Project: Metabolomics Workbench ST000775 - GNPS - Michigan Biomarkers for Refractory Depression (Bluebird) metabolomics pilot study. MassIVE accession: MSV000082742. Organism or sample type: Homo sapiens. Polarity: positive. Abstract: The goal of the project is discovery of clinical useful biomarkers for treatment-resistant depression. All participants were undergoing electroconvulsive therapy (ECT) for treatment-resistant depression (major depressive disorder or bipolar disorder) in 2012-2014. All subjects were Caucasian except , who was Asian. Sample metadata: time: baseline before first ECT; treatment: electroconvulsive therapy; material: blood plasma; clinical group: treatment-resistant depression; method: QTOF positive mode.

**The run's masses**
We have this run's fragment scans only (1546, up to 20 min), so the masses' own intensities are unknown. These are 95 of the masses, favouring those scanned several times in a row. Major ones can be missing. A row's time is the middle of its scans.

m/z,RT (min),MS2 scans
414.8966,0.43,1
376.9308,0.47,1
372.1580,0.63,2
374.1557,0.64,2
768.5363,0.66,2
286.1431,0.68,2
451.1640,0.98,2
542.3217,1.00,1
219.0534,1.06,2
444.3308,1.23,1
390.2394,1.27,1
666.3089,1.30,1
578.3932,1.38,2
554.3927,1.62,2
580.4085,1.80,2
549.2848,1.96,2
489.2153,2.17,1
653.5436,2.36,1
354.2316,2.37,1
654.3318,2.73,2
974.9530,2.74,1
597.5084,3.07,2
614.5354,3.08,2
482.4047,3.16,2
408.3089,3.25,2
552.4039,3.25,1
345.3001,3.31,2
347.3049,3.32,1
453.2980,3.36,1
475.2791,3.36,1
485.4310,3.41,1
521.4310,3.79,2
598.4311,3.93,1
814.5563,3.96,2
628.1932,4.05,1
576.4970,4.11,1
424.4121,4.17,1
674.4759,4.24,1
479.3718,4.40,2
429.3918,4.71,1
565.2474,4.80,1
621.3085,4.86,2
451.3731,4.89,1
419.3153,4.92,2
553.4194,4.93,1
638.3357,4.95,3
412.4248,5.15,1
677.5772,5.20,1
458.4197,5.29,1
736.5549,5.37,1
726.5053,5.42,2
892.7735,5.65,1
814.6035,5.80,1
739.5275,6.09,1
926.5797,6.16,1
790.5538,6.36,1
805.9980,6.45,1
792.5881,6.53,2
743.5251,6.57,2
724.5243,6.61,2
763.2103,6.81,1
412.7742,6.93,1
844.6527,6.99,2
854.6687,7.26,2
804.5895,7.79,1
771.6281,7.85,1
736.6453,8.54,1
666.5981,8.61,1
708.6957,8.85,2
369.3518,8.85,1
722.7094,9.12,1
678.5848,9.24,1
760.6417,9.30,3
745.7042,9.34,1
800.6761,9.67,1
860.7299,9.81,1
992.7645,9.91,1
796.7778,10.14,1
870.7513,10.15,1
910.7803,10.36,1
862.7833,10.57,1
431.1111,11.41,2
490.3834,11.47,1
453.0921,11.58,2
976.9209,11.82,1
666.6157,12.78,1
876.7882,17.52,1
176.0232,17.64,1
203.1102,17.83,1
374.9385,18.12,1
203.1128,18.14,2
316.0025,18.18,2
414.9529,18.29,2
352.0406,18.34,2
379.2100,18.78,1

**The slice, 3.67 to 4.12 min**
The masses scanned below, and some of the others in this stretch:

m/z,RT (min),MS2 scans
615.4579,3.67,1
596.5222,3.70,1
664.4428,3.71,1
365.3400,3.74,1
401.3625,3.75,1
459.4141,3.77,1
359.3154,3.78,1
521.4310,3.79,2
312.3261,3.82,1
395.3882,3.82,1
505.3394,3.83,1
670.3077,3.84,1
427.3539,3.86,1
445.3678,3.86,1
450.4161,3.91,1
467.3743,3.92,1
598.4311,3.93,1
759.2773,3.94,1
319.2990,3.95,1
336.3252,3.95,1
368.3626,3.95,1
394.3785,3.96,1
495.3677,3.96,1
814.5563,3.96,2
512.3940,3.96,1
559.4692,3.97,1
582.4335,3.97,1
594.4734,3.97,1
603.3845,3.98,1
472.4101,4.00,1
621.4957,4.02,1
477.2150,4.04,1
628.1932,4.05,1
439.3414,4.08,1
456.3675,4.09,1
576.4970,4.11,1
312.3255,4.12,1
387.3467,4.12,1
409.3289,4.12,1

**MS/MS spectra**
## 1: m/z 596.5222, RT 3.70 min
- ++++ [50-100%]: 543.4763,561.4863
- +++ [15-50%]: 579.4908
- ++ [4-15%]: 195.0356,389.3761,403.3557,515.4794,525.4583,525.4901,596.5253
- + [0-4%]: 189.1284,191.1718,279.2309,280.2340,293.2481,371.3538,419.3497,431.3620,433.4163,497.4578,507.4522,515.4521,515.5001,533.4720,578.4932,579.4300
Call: Best ion formula, uncertain: C36H70NO5+. Estimated probability 0.76.
Annotated peaks: 389.3761: C27H49O+; 515.4794: C35H63O2+; 525.4901: C33H65O4+ (loss of C3H5NO); 543.4763: C36H63O3+ (loss of 2 H2O + NH3); 561.4863: C36H65O4+ (loss of H2O + NH3); 596.5253: C36H70NO5+ precursor

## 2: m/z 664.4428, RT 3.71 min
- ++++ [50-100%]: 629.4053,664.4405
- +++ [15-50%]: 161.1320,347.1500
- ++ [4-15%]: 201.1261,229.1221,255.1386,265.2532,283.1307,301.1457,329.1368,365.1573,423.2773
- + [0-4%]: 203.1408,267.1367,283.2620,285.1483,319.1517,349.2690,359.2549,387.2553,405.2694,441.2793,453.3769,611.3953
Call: Best ion formula, uncertain: C37H62NO9+. Estimated probability 0.64.
Annotated peaks: 161.1320: C12H17+; 229.1221: C15H17O2+; 255.1386: C17H19O2+; 265.2532: C18H33O+; 301.1457: C18H21O4+; 329.1368: C19H21O5+; 347.1500: C19H23O6+; 365.1573: C19H25O7+; 423.2773: C24H39O6+; 629.4053: C37H57O8+ (loss of H2O + NH3); 664.4405: C37H62NO9+ precursor

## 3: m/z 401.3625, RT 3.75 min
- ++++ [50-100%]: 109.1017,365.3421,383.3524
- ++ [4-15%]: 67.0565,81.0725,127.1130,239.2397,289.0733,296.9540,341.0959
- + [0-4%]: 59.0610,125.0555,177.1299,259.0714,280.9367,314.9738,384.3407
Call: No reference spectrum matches. Tentative formulas, best first: C24H49O4+, score 0.94. Top candidate: [M+H]+ of C24H48O4. Assuming C24H49O4+: assigned ions: 383.3524 C24H47O3+, 365.3421 C24H45O2+, 127.1130 C8H15O+, 109.1017 C8H13+. Mass differences fit H2O to 383.3524, 2 H2O to 365.3421.

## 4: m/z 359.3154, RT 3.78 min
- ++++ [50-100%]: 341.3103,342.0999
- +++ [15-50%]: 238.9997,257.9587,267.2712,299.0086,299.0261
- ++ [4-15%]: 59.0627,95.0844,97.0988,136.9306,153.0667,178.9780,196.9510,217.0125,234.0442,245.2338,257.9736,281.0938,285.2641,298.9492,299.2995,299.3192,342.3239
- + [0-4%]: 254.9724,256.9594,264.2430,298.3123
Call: The ion is C21H43O4+. A better scan would help confirm this. Some main peaks are unassigned, so the spectrum may be mixed.

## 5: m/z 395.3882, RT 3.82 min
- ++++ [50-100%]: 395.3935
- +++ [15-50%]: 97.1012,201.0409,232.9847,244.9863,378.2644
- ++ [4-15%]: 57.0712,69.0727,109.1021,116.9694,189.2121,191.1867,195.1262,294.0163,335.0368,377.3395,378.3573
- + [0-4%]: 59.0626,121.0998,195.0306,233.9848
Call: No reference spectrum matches. No confident formula. By mass alone: 109.1021 C8H13+, 97.1012 C7H13+, 57.0712 C4H9+.

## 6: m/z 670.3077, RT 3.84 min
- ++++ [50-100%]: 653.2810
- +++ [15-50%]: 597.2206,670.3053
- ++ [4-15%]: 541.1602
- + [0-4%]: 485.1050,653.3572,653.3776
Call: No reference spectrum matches. Tentative formulas, best first: C36H45N3NaO8+, score 0.20. Mass differences fit NH3 to 653.2810.

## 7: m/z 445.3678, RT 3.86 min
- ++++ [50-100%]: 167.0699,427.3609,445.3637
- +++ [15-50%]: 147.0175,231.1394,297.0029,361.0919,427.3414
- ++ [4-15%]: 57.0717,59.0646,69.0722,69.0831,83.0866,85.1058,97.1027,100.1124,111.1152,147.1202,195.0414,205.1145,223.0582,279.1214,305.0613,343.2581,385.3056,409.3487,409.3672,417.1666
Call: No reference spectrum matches. No confident formula. Mass differences fit H2O to 427.3609, 2 H2O to 409.3487. By mass alone: 100.1124 C6H14N+, 83.0866 C6H11+.

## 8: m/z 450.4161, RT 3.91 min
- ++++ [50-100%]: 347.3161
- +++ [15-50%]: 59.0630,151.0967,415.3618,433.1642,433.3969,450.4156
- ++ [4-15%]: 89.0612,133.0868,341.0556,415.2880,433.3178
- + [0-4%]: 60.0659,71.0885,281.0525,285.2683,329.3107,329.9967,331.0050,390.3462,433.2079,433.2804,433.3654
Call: C25H56NO5+; most likely C25H52O5 as [M+NH4]+. No structure assigned. A better scan would help confirm this. Estimated probability 0.72.
Annotated peaks: 151.0967: C6H15O4+; 347.3161: C20H43O4+ (loss of C5H13NO); 450.4156: C25H56NO5+ precursor

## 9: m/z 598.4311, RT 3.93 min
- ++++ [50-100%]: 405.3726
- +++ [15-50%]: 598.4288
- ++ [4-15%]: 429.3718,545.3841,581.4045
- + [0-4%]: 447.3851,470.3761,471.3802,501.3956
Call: C33H60NO8+; most likely C33H56O8 as [M+NH4]+. No structure assigned. Estimated probability 0.95.
Structure candidates for C33H56O8 [M+NH4]+, most likely first: CCCCCCCCCCCCCCCCCCCCCc1cc(O)cc(OC2OC(C(=O)O)C(O)C(O)C2O)c1 (in silico) (21%); not listed (79%)
Annotated peaks: 405.3726: C27H49O2+ (loss of C6H11NO6); 429.3718: C29H49O2+ (loss of C4H11NO6); 545.3841: C33H53O6+ (loss of 2 H2O + NH3); 581.4045: C33H57O8+ (loss of NH3); 598.4288: C33H60NO8+ precursor

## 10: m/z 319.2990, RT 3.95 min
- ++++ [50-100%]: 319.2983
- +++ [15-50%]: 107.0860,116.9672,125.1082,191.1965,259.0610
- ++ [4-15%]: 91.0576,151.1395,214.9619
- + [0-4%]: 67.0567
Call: Best ion formula, uncertain: C22H39O+. A better scan would help confirm this.

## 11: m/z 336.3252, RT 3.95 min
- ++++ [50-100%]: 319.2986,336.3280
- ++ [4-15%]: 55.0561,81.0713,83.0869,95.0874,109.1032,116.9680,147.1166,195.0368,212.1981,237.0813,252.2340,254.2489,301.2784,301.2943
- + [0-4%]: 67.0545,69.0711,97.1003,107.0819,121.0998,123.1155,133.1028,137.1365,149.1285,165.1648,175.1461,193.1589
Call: Best ion formula, uncertain: C22H42NO+. Estimated probability 0.70.
Annotated peaks: 67.0545: C5H7+; 69.0711: C5H9+; 81.0713: C6H9+; 83.0869: C6H11+; 97.1003: C7H13+; 147.1166: C11H15+; 165.1648: C12H21+ (loss of C10H21NO); 193.1589: C13H21O+ (loss of C9H21N); 252.2340: C16H30NO+ (loss of C6H12); 254.2489: C16H32NO+ (loss of C6H10); 319.2986: C22H39O+ (loss of NH3); 336.3280: C22H42NO+ precursor

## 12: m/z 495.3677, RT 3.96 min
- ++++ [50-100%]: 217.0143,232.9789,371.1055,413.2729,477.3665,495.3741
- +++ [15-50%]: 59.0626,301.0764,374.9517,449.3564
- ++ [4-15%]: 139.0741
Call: The ion is C29H51O6+. This ion alone may not settle the call.

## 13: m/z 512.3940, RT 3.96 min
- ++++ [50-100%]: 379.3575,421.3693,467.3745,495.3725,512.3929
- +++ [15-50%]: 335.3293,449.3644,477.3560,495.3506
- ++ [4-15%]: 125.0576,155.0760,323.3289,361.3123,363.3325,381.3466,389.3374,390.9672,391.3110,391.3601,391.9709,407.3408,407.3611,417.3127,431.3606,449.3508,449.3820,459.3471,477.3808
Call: C29H54NO6+; most likely C29H50O6 as [M+NH4]+. No structure assigned. Estimated probability 0.84.
Annotated peaks: 335.3293: C23H43O+ (loss of C6H11NO5); 361.3123: C24H41O2+ (loss of C5H13NO4); 379.3575: C25H47O2+ (loss of C4H7NO4); 391.3601: C26H47O2+ (loss of C3H7NO4); 421.3693: C27H49O3+ (loss of C2H5NO3); 449.3508: C27H47NO4+•; 449.3644: C28H49O4+ (loss of CH5NO2); 459.3471: C29H47O4+ (loss of 2 H2O + NH3); 467.3745: C28H51O5+ (loss of CH3NO); 477.3560: C29H49O5+ (loss of H2O + NH3); 477.3808: C29H51NO4+•; 495.3725: C29H51O6+ (loss of NH3); 512.3929: C29H54NO6+ precursor

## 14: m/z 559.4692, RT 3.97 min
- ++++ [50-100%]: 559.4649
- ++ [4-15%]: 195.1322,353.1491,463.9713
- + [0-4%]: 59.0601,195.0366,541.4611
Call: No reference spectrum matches. No confident formula. Mass differences fit H2O to 541.4611. By mass alone: 59.0601 C2H7N2+.

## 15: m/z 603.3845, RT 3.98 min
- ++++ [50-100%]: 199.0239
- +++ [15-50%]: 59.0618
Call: Elutes with scan 9, and together they fit one molecule, C33H56O8, as [M+NH4]+ there and [M+Na]+ here. The ion is then C33H56NaO8+.
Annotated peaks: 199.0239: C8H7O6+

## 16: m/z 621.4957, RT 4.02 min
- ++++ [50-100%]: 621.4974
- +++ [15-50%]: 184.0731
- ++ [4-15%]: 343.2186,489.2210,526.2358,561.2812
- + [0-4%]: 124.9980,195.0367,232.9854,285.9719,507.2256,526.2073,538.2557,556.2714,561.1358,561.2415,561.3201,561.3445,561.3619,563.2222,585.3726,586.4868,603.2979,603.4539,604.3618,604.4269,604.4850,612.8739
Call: sphingomyelin; SM 28:0;O2; C33H69N2O6P; [M+H]+.
Annotated peaks: 184.0731: C5H15NO4P+; 621.4974: C33H70N2O6P+ precursor

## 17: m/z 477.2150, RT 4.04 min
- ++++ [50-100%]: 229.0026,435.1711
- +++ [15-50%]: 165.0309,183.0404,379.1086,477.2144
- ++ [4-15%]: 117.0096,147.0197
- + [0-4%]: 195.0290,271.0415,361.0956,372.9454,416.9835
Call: Best ion formula, uncertain: C22H39O7P2+. Estimated probability 0.74.
Annotated peaks: 147.0197: C5H8O3P+; 165.0309: C5H10O4P+; 229.0026: C5H11O6P2+; 379.1086: C15H25O7P2+ (loss of C7H14); 435.1711: C19H33O7P2+ (loss of C3H6); 477.2144: C22H39O7P2+ precursor

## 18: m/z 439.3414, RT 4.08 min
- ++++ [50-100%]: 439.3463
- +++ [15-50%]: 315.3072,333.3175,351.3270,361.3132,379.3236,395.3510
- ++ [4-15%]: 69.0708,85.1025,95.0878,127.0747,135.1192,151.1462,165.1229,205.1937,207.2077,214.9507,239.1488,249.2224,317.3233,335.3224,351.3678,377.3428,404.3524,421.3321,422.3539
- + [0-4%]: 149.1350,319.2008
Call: The ion is C26H47O5+. Estimated probability 0.93.
Annotated peaks: 69.0708: C5H9+; 85.1025: C6H13+; 127.0747: C7H11O2+; 249.2224: C17H29O+ (loss of C9H18O4); 315.3072: C23H39+ (loss of C3H8O5); 317.3233: C23H41+ (loss of C3H6O5); 333.3175: C23H41O+ (loss of C3H6O4); 351.3270: C23H43O2+ (loss of C3H4O3); 361.3132: C24H41O2+ (loss of C2H6O3); 377.3428: C25H45O2+ (loss of CH2O3); 379.3236: C24H43O3+ (loss of C2H4O2); 395.3510: C25H47O3+ (loss of CO2); 421.3321: C26H45O4+ (loss of H2O); 439.3463: C26H47O5+ precursor

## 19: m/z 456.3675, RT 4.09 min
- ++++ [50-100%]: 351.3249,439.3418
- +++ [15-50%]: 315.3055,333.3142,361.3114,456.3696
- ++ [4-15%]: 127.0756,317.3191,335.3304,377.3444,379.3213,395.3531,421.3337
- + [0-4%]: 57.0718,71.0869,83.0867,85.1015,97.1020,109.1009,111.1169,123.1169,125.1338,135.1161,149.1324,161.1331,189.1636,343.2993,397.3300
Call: C26H50NO5+; most likely C26H46O5 as [M+NH4]+. No structure assigned. Estimated probability 0.99. Likely class: Fatty Acyls.
Structure candidates for C26H46O5 [M+NH4]+, most likely first: CCCCCCCCCCCCCCCCCC=C1CC(CO)(COC(C)=O)OC1=O (46%); not listed (54%)
Annotated peaks: 127.0756: C7H11O2+; 315.3055: C23H39+; 317.3191: C23H41+ (loss of C3H9NO5); 333.3142: C23H41O+ (loss of C3H9NO4); 335.3304: C23H43O+ (loss of C3H7NO4); 351.3249: C23H43O2+ (loss of C3H7NO3); 361.3114: C24H41O2+; 377.3444: C25H45O2+ (loss of CH5NO3); 379.3213: C24H43O3+ (loss of C2H7NO2); 395.3531: C25H47O3+ (loss of CH3NO2); 421.3337: C26H45O4+ (loss of H2O + NH3); 439.3418: C26H47O5+ (loss of NH3); 456.3696: C26H50NO5+ precursor

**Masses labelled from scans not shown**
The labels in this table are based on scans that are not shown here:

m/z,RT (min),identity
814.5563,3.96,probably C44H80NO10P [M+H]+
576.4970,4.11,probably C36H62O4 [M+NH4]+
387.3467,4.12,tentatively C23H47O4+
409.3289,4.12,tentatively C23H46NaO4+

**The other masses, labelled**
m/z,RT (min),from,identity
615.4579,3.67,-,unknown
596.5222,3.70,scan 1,tentatively C36H70NO5+
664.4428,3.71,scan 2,tentatively C37H62NO9+
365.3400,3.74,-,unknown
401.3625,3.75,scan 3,unknown
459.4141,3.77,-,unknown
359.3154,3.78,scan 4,probably C21H43O4+ (the spectrum may be mixed)
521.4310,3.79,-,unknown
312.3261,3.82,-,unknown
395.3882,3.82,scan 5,unknown
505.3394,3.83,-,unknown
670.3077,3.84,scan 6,unknown
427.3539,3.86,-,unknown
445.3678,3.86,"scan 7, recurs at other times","unknown (perhaps background, or a peak's tail)"
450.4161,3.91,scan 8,probably C25H52O5 [M+NH4]+
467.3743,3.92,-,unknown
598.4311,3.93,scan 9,probably C33H56O8 [M+NH4]+
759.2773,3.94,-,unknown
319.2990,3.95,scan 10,tentatively C22H39O+
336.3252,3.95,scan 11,tentatively C22H42NO+
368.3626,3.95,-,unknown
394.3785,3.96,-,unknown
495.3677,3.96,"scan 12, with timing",probably [M+H]+ of the molecule that gives 512.3940 (C29H50O6)
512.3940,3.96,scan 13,probably C29H50O6 [M+NH4]+
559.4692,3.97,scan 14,unknown
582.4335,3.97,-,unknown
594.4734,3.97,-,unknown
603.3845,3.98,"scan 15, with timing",probably [M+Na]+ of the molecule that gives 598.4311 (C33H56O8)
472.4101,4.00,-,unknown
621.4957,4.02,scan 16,"SM 28:0;O2, C33H69N2O6P [M+H]+"
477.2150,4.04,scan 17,tentatively C22H39O7P2+
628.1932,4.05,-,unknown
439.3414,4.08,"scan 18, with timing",probably [M+H]+ of the molecule that gives 456.3675 (C26H46O5)
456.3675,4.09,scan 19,probably C26H46O5 [M+NH4]+
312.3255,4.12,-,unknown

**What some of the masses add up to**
- At 3.93 min, 2 masses probably come from one molecule, C33H56O8: 598.4311 [M+NH4]+ and 603.3845 [M+Na]+.
- At 3.96 min, 2 masses probably come from one molecule, C29H50O6: 512.3940 [M+NH4]+ and 495.3677 [M+H]+.
- At 4.09 min, 2 masses probably come from one molecule, C26H46O5: 456.3675 [M+NH4]+ and 439.3414 [M+H]+.